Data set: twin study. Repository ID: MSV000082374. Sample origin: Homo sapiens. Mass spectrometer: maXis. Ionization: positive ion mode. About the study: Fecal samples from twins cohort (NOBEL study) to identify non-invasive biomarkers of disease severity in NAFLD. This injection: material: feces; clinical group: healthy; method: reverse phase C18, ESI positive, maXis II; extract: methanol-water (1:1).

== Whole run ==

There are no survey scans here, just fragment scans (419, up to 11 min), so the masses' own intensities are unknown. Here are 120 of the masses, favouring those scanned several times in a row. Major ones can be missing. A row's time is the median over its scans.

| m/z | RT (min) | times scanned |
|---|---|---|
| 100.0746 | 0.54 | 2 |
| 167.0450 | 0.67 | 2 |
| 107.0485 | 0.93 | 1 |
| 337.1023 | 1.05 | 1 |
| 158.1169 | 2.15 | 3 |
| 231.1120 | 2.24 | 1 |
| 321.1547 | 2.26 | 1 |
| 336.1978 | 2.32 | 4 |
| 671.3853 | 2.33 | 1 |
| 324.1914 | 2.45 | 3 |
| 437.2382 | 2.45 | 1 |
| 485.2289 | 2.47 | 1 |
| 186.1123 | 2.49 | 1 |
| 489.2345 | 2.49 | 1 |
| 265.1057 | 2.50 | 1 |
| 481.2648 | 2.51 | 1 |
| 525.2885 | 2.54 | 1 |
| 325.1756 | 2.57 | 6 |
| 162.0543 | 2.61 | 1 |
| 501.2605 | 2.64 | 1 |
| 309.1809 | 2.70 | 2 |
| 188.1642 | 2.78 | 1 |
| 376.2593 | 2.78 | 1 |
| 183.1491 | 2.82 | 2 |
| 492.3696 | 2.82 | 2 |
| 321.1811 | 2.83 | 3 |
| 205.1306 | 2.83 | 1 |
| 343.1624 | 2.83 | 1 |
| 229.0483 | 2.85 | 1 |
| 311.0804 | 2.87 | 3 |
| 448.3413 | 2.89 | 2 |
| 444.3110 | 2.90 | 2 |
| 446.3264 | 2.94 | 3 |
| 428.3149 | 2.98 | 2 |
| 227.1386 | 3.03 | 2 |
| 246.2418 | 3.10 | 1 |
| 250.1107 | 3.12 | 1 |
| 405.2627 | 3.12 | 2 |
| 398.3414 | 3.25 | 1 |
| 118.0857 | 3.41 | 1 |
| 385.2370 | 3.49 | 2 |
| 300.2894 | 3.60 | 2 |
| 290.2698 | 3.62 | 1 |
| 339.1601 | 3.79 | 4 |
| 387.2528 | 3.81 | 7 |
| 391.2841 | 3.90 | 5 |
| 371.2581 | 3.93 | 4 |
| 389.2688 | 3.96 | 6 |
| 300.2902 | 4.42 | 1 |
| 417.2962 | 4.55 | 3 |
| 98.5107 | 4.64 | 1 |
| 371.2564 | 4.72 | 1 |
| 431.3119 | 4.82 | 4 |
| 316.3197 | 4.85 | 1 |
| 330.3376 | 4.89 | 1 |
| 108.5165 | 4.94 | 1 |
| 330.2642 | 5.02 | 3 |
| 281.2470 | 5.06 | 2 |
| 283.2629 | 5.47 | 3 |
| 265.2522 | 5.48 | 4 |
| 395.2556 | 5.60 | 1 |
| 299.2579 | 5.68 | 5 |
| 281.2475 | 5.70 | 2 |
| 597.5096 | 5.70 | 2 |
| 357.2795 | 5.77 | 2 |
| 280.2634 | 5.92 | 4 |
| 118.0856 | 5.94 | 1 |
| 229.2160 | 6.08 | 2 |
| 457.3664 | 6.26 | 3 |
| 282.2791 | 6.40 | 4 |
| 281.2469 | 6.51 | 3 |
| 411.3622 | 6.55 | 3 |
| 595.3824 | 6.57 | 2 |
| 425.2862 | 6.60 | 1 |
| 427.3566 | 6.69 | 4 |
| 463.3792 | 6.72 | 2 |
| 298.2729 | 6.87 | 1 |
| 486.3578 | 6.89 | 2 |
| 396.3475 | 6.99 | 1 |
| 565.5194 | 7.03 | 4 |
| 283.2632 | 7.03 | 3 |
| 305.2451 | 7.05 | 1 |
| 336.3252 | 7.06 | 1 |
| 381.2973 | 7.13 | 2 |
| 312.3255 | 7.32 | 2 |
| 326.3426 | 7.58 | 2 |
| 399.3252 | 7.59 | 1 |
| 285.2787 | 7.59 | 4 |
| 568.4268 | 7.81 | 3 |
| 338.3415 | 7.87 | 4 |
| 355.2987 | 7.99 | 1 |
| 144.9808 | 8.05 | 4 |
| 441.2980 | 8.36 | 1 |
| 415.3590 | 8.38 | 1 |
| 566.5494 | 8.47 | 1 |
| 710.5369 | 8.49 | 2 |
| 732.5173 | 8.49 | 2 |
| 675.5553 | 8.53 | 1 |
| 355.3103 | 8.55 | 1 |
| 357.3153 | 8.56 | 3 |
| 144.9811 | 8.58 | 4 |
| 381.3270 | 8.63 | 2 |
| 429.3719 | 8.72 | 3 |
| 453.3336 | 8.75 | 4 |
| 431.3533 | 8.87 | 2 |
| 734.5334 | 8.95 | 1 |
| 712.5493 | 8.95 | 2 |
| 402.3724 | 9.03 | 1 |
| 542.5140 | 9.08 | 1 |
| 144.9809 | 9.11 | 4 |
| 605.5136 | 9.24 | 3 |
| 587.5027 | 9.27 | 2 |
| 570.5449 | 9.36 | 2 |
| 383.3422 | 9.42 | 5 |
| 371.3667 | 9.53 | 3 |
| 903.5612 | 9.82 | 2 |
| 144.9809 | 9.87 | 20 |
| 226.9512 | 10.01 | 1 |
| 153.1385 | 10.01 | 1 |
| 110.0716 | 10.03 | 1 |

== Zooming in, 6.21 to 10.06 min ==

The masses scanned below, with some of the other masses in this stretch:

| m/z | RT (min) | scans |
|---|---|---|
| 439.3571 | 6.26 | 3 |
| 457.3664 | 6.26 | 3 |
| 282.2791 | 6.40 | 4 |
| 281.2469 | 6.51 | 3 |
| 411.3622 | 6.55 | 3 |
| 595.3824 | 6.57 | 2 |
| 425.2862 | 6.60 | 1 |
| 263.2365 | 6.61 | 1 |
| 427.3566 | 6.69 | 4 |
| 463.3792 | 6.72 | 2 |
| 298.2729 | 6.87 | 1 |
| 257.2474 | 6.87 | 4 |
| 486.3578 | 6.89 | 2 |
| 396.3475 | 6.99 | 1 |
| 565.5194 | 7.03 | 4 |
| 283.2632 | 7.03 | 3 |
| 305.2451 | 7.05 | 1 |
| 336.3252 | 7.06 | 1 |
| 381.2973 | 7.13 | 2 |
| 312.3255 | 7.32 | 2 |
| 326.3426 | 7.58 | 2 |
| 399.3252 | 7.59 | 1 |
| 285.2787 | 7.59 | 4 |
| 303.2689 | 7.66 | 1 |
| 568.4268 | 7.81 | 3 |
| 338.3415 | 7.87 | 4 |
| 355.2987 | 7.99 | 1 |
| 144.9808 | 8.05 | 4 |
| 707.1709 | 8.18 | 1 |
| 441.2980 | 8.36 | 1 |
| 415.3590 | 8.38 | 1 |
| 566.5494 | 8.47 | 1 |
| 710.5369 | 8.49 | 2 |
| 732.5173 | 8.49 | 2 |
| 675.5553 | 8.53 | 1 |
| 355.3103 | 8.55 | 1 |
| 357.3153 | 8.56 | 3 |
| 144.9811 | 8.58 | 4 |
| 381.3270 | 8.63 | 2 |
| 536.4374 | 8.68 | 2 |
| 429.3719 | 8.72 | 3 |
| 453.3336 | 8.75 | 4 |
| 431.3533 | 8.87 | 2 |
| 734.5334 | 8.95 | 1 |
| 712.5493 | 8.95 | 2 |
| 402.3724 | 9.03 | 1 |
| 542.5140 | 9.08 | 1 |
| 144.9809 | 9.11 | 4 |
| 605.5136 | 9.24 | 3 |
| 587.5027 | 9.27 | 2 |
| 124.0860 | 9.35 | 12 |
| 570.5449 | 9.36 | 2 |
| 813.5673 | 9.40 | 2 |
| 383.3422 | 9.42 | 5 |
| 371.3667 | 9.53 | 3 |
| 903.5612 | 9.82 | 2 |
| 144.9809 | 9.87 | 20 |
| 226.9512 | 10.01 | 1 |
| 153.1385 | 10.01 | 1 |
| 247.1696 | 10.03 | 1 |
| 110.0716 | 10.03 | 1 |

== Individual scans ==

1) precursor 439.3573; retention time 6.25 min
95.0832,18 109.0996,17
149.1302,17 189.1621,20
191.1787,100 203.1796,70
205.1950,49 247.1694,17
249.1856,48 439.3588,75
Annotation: Candidate ion formulas, none certain: C30H47O2+, score 0.87. If C30H47O2+: assigned ions: 249.1856 C16H25O2+, 247.1694 C16H23O2+, 205.1950 C15H25+, 203.1796 C15H23+, 191.1787 C14H23+, 189.1621 C14H21+. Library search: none.

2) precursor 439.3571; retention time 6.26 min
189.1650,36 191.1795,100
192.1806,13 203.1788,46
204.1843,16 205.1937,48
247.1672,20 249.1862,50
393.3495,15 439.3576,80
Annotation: The ion is C30H47O2+. A better scan would help confirm this.
Possible structures for C30H48O3 [M+H-H2O]+ (probability): Ursolic acid (Malol), CC1CC(C(=O)O)C2CCC3(C)C(=CCC4C5(C)CCC(O)C(C)(C)C5CCC43C)C2C1C 0.13; Maprounic acid b805169k075, CC1CCC2(C)CCC3(C)C(=CCC4C5(C)CCC(O)C(C)(C)C5CCC43C)C2C1C(=O)O 0.08; Katonic acid, CC1(C(=O)O)CCC2(C)CCC3(C)C(=CCC4C5(C)CCC(O)C(C)(C)C5CCC43C)C2C1 0.03; none of these 0.76
Peaks: 439.3576 C30H47O2+ (precursor); 393.3495 C29H45+ loss of CH2O2; 247.1672 C16H23O2+; 205.1937 C15H25+; 203.1788 C15H23+; 191.1795 C14H23+

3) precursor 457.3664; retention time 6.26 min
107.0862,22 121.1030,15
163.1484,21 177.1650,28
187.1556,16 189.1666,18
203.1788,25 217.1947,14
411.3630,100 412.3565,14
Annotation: The ion is C30H49O3+.

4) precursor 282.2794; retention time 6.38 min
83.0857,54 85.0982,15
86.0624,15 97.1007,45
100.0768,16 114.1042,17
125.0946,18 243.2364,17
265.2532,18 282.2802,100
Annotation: The ion is C18H36NO+.

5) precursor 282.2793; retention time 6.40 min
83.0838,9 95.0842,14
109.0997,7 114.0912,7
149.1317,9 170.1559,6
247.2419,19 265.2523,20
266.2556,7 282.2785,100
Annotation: Tentatively the lipid FA 18:1 amide (C18H35NO, [M+H]+).
Peaks: 282.2785 C18H36NO+ (precursor); 265.2523 C18H33O+ loss of NH3; 247.2419 C18H31+ loss of H2O + NH3; 149.1317 C11H17+; 114.0912 C6H12NO+; 109.0997 C8H13+; 95.0842 C7H11+

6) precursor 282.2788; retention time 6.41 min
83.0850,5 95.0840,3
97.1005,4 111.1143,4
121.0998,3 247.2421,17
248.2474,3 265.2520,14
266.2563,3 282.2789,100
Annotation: Tentatively the lipid FA 18:1 amide (C18H35NO, [M+H]+).
Peaks: 282.2789 C18H36NO+ (precursor); 265.2520 C18H33O+ loss of NH3; 247.2421 C18H31+ loss of H2O + NH3; 121.0998 C9H13+; 97.1005 C7H13+; 83.0850 C6H11+

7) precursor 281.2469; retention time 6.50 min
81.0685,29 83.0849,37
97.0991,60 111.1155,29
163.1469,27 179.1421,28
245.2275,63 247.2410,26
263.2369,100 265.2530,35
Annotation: Likely formula C18H32O2 ([M+H]+, ion C18H33O2+).

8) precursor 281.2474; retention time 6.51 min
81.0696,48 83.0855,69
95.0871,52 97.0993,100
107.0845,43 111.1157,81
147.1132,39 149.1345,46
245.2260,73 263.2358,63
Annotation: The ion is C18H33O2+. A better scan would help confirm this. Some main peaks are unassigned, so the spectrum may be mixed.

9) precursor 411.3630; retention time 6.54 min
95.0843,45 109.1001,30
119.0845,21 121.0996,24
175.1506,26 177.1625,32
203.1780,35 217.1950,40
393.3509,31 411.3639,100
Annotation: Losses from the precursor: H2O to 393.3509. Candidate ion formulas, none certain: C29H47O+, score 0.90. If C29H47O+: assigned ions: 393.3509 C29H45+, 217.1950 C16H25+, 203.1780 C15H23+, 177.1625 C13H21+, 119.0845 C9H11+, 109.1001 C8H13+, 95.0843 C7H11+. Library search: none.

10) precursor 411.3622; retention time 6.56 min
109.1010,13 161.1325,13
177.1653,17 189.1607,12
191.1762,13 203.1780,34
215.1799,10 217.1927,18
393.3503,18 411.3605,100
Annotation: Likely formula C29H46O ([M+H]+, ion C29H47O+).
Possible structures for C29H46O [M+H]+ (probability): CC1(C)CCC2CCC3(C)C(=CCC4C5(C)CCC(=O)C(C)(C)C5CCC43C)C2C1 0.29; CC1CCC2(C)CCC3(C)C(=CCC4C5(C)CCC(=O)C(C)C5CCC43C)C2C1C 0.03; none of these 0.68
Peaks: 411.3605 C29H47O+ (precursor); 393.3503 C29H45+ loss of H2O; 215.1799 C16H23+; 203.1780 C15H23+; 161.1325 C12H17+; 109.1010 C8H13+

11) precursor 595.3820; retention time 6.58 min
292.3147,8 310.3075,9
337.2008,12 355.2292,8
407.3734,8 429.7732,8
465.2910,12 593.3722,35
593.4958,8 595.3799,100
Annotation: Formula: undetermined. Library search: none.

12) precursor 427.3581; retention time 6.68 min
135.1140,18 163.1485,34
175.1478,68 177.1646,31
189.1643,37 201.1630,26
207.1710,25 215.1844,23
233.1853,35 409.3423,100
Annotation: Candidate ion formulas, none certain: C29H47O2+, score 0.51. If C29H47O2+: assigned ions: 409.3423 C29H45O+, 201.1630 C15H21+, 189.1643 C14H21+, 175.1478 C13H19+, 163.1485 C12H19+. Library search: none.

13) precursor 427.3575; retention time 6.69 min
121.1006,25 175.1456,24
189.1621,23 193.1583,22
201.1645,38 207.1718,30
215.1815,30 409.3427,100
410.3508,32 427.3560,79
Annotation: The ion is C29H47O2+. A better scan would help confirm this.

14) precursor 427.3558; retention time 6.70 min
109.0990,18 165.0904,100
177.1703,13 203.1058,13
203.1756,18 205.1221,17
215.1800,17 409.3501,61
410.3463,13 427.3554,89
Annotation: Likely formula C29H46O2 ([M+H]+, ion C29H47O2+).

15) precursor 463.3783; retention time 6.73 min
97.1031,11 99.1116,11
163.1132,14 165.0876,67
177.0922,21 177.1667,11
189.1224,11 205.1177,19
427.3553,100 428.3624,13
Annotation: The ion is C29H51O4+.

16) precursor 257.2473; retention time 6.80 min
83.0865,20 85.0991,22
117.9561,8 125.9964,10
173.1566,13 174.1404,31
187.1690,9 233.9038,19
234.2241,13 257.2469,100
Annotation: Likely formula C16H32O2 ([M+H]+, ion C16H33O2+).

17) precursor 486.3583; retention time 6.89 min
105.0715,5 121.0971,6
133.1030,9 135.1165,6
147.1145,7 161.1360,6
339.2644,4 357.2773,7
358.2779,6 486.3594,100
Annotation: Best ion formula, uncertain: C30H48NO4+.

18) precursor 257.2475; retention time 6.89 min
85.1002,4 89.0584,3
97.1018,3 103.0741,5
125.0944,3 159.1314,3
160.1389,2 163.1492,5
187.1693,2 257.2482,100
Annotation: The ion is C16H33O2+.

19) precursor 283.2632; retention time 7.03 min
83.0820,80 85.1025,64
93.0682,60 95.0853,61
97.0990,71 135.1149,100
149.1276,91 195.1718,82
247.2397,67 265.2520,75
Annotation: Best ion formula, uncertain: C18H35O2+. A better scan would help confirm this. Some main peaks are unassigned, so the spectrum may be mixed.

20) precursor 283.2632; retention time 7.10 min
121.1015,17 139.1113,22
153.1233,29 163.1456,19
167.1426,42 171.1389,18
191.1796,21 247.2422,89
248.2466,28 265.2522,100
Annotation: The ion is C18H35O2+. A better scan would help confirm this.
Peaks: 265.2522 C18H33O+ loss of H2O; 247.2422 C18H31+ loss of 2 H2O; 167.1426 C11H19O+; 139.1113 C9H15O+; 121.1015 C9H13+

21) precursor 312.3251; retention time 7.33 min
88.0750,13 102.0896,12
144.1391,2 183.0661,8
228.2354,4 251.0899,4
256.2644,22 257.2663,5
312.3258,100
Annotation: The ion is C20H42NO+. A better scan would help confirm this.

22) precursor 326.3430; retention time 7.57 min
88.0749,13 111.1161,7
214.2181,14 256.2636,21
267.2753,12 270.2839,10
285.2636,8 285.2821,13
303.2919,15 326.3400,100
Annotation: The ion is C21H44NO+. A better scan would help confirm this.

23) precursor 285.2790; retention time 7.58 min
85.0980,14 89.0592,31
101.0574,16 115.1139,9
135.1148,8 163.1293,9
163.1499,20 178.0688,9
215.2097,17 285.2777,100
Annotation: The ion is C18H37O2+.

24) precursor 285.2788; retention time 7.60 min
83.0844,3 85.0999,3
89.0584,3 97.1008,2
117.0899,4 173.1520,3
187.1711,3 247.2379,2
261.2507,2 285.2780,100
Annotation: The ion is C18H37O2+.

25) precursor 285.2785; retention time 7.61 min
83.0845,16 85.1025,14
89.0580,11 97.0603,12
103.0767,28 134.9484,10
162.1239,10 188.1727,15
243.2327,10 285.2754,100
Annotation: By mass alone: 83.0845 C6H11+. Formula: undetermined. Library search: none.

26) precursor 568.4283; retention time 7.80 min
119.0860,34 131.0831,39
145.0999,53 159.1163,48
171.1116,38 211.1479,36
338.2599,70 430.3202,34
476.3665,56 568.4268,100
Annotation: By mass alone: 159.1163 C12H15+, 145.0999 C11H13+, 119.0860 C9H11+. Formula: undetermined. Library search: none.

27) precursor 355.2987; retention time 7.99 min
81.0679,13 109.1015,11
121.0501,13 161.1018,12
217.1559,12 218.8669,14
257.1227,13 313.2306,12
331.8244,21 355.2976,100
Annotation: By mass alone: 109.1015 C8H13+. Formula: undetermined. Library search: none.

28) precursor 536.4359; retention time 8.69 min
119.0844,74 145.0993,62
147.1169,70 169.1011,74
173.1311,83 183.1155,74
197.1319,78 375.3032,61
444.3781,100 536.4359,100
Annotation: By mass alone: 169.1011 C13H13+, 147.1169 C11H15+, 119.0844 C9H11+. Formula: undetermined. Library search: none.

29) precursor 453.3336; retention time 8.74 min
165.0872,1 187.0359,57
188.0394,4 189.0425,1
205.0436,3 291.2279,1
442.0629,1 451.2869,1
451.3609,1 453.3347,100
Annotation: Best ion formula, uncertain: C28H46NaO3+.
Possible structures for C28H46O3 [M+Na]+ (probability): Cc1c(O)cc2c(c1C=O)OC(C)(CCCC(C)CCCC(C)CCCC(C)C)CC2 0.11; Cc1cc(O)c(C=O)c2c1OC(C)(CCCC(C)CCCC(C)CCCC(C)C)CC2 0.10; CC(=O)c1c(O)ccc2c1OC(C)(CCCC(C)CCCC(C)CCCC(C)C)CC2 0.06; CC(=O)c1cc2c(cc1O)OC(C)(CCCC(C)CCCC(C)CCCC(C)C)CC2 0.04; none of these 0.69
Peaks: 453.3347 C28H46NaO3+ (precursor); 187.0359 C9H8NaO3+

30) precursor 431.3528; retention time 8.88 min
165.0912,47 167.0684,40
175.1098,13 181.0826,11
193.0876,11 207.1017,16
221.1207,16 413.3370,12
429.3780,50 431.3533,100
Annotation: Best ion formula, uncertain: C28H47O3+.

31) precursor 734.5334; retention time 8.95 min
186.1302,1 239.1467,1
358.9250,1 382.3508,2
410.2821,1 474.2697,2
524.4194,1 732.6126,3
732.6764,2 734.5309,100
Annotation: The ion is C44H73NNaO6+. Another ion of the same compound would help confirm this.

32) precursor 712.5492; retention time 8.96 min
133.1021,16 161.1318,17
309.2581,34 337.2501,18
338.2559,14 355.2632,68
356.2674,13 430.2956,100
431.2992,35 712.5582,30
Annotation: Likely formula C44H73NO6 ([M+H]+, ion C44H74NO6+). A better scan would help confirm this.
Possible structures for C44H73NO6 [M+H]+ (probability): CCCCCCCCC=CCCCCCCCC(=O)OC1CCC2(C)C(CCC3C2CC(=O)C2(C)C(C(C)CCC(=O)NCC(=O)O)CCC32)C1 (in silico) 0.13; none of these 0.87
Peaks: 430.2956 C26H40NO4+; 355.2632 C24H35O2+; 337.2501 C24H33O+; 309.2581 C23H33+; 161.1318 C12H17+

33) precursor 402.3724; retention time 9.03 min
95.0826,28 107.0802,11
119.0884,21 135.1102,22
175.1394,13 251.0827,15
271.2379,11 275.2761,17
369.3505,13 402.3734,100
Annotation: The ion is C27H48NO+. A better scan would help confirm this. Some main peaks are unassigned, so the spectrum may be mixed.

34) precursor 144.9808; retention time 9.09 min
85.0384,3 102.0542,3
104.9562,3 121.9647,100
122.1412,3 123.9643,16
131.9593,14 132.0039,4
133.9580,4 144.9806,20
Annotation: Reads as inorganic or metal-containing ion.

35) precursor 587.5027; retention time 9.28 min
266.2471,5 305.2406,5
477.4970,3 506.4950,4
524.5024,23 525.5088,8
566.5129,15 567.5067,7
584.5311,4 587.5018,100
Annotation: The ion is C36H68NaO4+. Another ion of the same compound would help confirm this.

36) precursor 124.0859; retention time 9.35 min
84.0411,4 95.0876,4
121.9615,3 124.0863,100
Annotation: The ion is C6H10N3+. A better scan would help confirm this.

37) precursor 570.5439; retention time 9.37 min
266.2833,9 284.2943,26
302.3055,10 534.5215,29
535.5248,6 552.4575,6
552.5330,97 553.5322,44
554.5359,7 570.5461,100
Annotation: Likely formula C35H71NO4 ([M+H]+, ion C35H72NO4+). A better scan would help confirm this.
Peaks: 570.5461 C35H72NO4+ (precursor); 552.5330 C35H70NO3+ loss of H2O; 534.5215 C35H68NO2+ loss of 2 H2O; 302.3055 C18H40NO2+; 284.2943 C18H38NO+; 266.2833 C18H36N+

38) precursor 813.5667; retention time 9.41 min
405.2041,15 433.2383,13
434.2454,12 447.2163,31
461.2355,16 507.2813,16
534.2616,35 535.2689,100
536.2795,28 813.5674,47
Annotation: Tentatively C=CC1=C(C)C2=NC1=CC1=NC(=CC3=C(C)C4=C(O)CC(=C5NC(=C2)C(C)C5CCC(=O)OCC=C(C)CCCC(C)CCCC(C)CCCC(C)C)C4=N3)C(CC)=C1C or a related isomer (C53H72N4O3, [M+H]+).
Peaks: 813.5674 C53H73N4O3+ (precursor); 536.2795 C33H36N4O3+•; 535.2689 C33H35N4O3+; 534.2616 C33H34N4O3+•; 461.2355 C32H31NO2+•; 447.2163 C29H27N4O+; 434.2454 C31H32NO+; 433.2383 C29H29N4+; 405.2041 C27H25N4+

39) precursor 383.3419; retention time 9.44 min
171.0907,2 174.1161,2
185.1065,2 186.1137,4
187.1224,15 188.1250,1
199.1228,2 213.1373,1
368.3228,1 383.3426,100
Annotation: Best ion formula, uncertain: C26H43N2+.
Peaks: 383.3426 C26H43N2+ (precursor); 213.1373 C14H17N2+; 199.1228 C13H15N2+; 187.1224 C12H15N2+; 186.1137 C12H14N2+•; 185.1065 C12H13N2+; 171.0907 C11H11N2+

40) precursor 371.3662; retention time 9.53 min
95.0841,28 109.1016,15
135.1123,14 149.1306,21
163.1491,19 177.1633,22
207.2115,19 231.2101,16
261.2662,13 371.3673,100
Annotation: The ion is C27H47+. A better scan would help confirm this.

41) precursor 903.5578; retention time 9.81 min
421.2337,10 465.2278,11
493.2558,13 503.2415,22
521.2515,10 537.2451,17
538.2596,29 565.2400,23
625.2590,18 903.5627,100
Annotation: Tentatively C=Cc1c(C)c2cc3nc(c4c5nc(cc6[nH]c(cc1[nH]2)c(C)c6CC)C(C)=C5C(=O)OC4(O)C(=O)OC)C(CCC(=O)OCC=C(C)CCCC(C)CCCC(C)CCCC(C)C)C3C or a related isomer (C55H74N4O7, [M+H]+). A better scan would help confirm this.
Peaks: 903.5627 C55H75N4O7+ (precursor); 565.2400 C33H33N4O5+

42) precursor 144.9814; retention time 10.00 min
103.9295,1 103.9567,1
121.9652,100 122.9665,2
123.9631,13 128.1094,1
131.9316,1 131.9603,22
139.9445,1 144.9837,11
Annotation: Reads as inorganic or metal-containing ion.

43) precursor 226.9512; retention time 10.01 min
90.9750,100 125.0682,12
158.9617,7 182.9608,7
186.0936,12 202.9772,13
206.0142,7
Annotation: Reads as salt cluster ion. A better scan would help confirm this.

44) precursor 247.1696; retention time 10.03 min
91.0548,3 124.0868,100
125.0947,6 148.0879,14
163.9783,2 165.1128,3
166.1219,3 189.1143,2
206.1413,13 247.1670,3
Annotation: Best ion formula, uncertain: C16H23O2+. Some main peaks are unassigned, so the spectrum may be mixed.

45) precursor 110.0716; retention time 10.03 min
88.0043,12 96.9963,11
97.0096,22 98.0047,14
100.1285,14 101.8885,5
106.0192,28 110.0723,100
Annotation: Likely formula C5H7N3 ([M+H]+, ion C5H8N3+).

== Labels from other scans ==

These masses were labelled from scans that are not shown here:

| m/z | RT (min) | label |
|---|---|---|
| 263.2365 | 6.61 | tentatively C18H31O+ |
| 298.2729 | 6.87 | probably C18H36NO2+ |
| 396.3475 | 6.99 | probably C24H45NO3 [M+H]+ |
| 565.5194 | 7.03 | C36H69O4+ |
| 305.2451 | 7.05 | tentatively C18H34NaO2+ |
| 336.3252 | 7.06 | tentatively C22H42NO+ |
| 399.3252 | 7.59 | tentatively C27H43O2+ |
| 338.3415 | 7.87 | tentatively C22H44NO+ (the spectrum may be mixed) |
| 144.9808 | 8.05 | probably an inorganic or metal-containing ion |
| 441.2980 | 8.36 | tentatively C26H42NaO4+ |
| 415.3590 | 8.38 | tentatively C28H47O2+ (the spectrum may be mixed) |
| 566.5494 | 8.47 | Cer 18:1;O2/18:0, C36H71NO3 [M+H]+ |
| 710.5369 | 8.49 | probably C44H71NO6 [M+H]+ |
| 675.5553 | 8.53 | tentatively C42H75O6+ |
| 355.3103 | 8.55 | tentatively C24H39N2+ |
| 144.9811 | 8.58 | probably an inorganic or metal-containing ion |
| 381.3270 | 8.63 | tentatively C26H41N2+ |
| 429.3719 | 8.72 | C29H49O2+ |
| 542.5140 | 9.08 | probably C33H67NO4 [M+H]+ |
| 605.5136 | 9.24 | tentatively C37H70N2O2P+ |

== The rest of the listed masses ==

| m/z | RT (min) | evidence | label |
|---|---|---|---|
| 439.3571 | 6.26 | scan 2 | probably C30H47O2+ |
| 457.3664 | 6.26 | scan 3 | probably C30H49O3+ |
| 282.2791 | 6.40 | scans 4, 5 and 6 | tentatively FA 18:1 amide, C18H35NO [M+H]+, usually a lab contaminant |
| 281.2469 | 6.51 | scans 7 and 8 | probably C18H32O2 [M+H]+ |
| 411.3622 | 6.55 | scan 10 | probably C29H46O [M+H]+ |
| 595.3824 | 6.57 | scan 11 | unknown |
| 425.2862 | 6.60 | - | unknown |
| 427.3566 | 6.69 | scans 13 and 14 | probably C29H46O2 [M+H]+ |
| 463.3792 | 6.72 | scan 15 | probably C29H51O4+ |
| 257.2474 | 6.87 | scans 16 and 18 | probably C16H32O2 [M+H]+ |
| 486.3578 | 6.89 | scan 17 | tentatively C30H48NO4+ |
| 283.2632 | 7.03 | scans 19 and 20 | tentatively C18H35O2+ (the spectrum may be mixed) |
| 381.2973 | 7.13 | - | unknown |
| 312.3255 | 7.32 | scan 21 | probably C20H42NO+ |
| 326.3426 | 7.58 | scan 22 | probably C21H44NO+ |
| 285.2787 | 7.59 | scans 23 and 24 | probably C18H37O2+ |
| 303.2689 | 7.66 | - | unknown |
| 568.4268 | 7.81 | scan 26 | unknown |
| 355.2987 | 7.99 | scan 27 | unknown |
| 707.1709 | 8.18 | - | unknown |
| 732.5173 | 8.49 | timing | probably [M+Na]+ of the molecule that gives 710.5369 (C44H71NO6) |
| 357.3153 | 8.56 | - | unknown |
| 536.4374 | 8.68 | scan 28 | unknown |
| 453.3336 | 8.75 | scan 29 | tentatively C28H46NaO3+ |
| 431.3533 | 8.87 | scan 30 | tentatively C28H47O3+ |
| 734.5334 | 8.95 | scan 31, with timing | probably [M+Na]+ of the molecule that gives 712.5493 (C44H73NO6) |
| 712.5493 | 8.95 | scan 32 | probably C44H73NO6 [M+H]+ |
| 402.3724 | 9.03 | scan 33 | probably C27H48NO+ (the spectrum may be mixed) |
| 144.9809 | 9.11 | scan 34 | probably an inorganic or metal-containing ion |
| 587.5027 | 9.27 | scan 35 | probably C36H68NaO4+ |
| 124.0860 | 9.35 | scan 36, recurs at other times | probably C6H10N3+ (perhaps background, or a peak's tail) |
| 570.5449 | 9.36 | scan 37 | probably C35H71NO4 [M+H]+ |
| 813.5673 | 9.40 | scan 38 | tentatively C=CC1=C(C)C2=NC1=CC1=NC(=CC3=C(C)C4=C(O)CC(=C5NC(=C2)C(C)C5CCC(=O)OCC=C(C)CCCC(C)CCCC(C)CCCC(C)C)C4=N3)C(CC)=C1C or an isomer, C53H72N4O3 [M+H]+ |
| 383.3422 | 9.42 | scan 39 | tentatively C26H43N2+ |
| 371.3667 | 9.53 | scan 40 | probably C27H47+ |
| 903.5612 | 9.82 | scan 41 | tentatively C=Cc1c(C)c2cc3nc(c4c5nc(cc6[nH]c(cc1[nH]2)c(C)c6CC)C(C)=C5C(=O)OC4(O)C(=O)OC)C(CCC(=O)OCC=C(C)CCCC(C)CCCC(C)CCCC(C)C)C3C or an isomer, C55H74N4O7 [M+H]+ |
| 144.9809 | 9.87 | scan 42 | probably an inorganic or metal-containing ion |
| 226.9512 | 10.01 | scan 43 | probably a salt cluster ion |
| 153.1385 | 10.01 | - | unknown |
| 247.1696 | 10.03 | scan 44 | tentatively C16H23O2+ (the spectrum may be mixed) |
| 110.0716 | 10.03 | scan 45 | probably C5H7N3 [M+H]+ |

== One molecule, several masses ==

- At 8.49 min, 2 masses probably come from one molecule, C44H71NO6: 710.5369 [M+H]+ and 732.5173 [M+Na]+.
- At 8.95 min, 2 masses probably come from one molecule, C44H73NO6: 712.5493 [M+H]+ and 734.5334 [M+Na]+.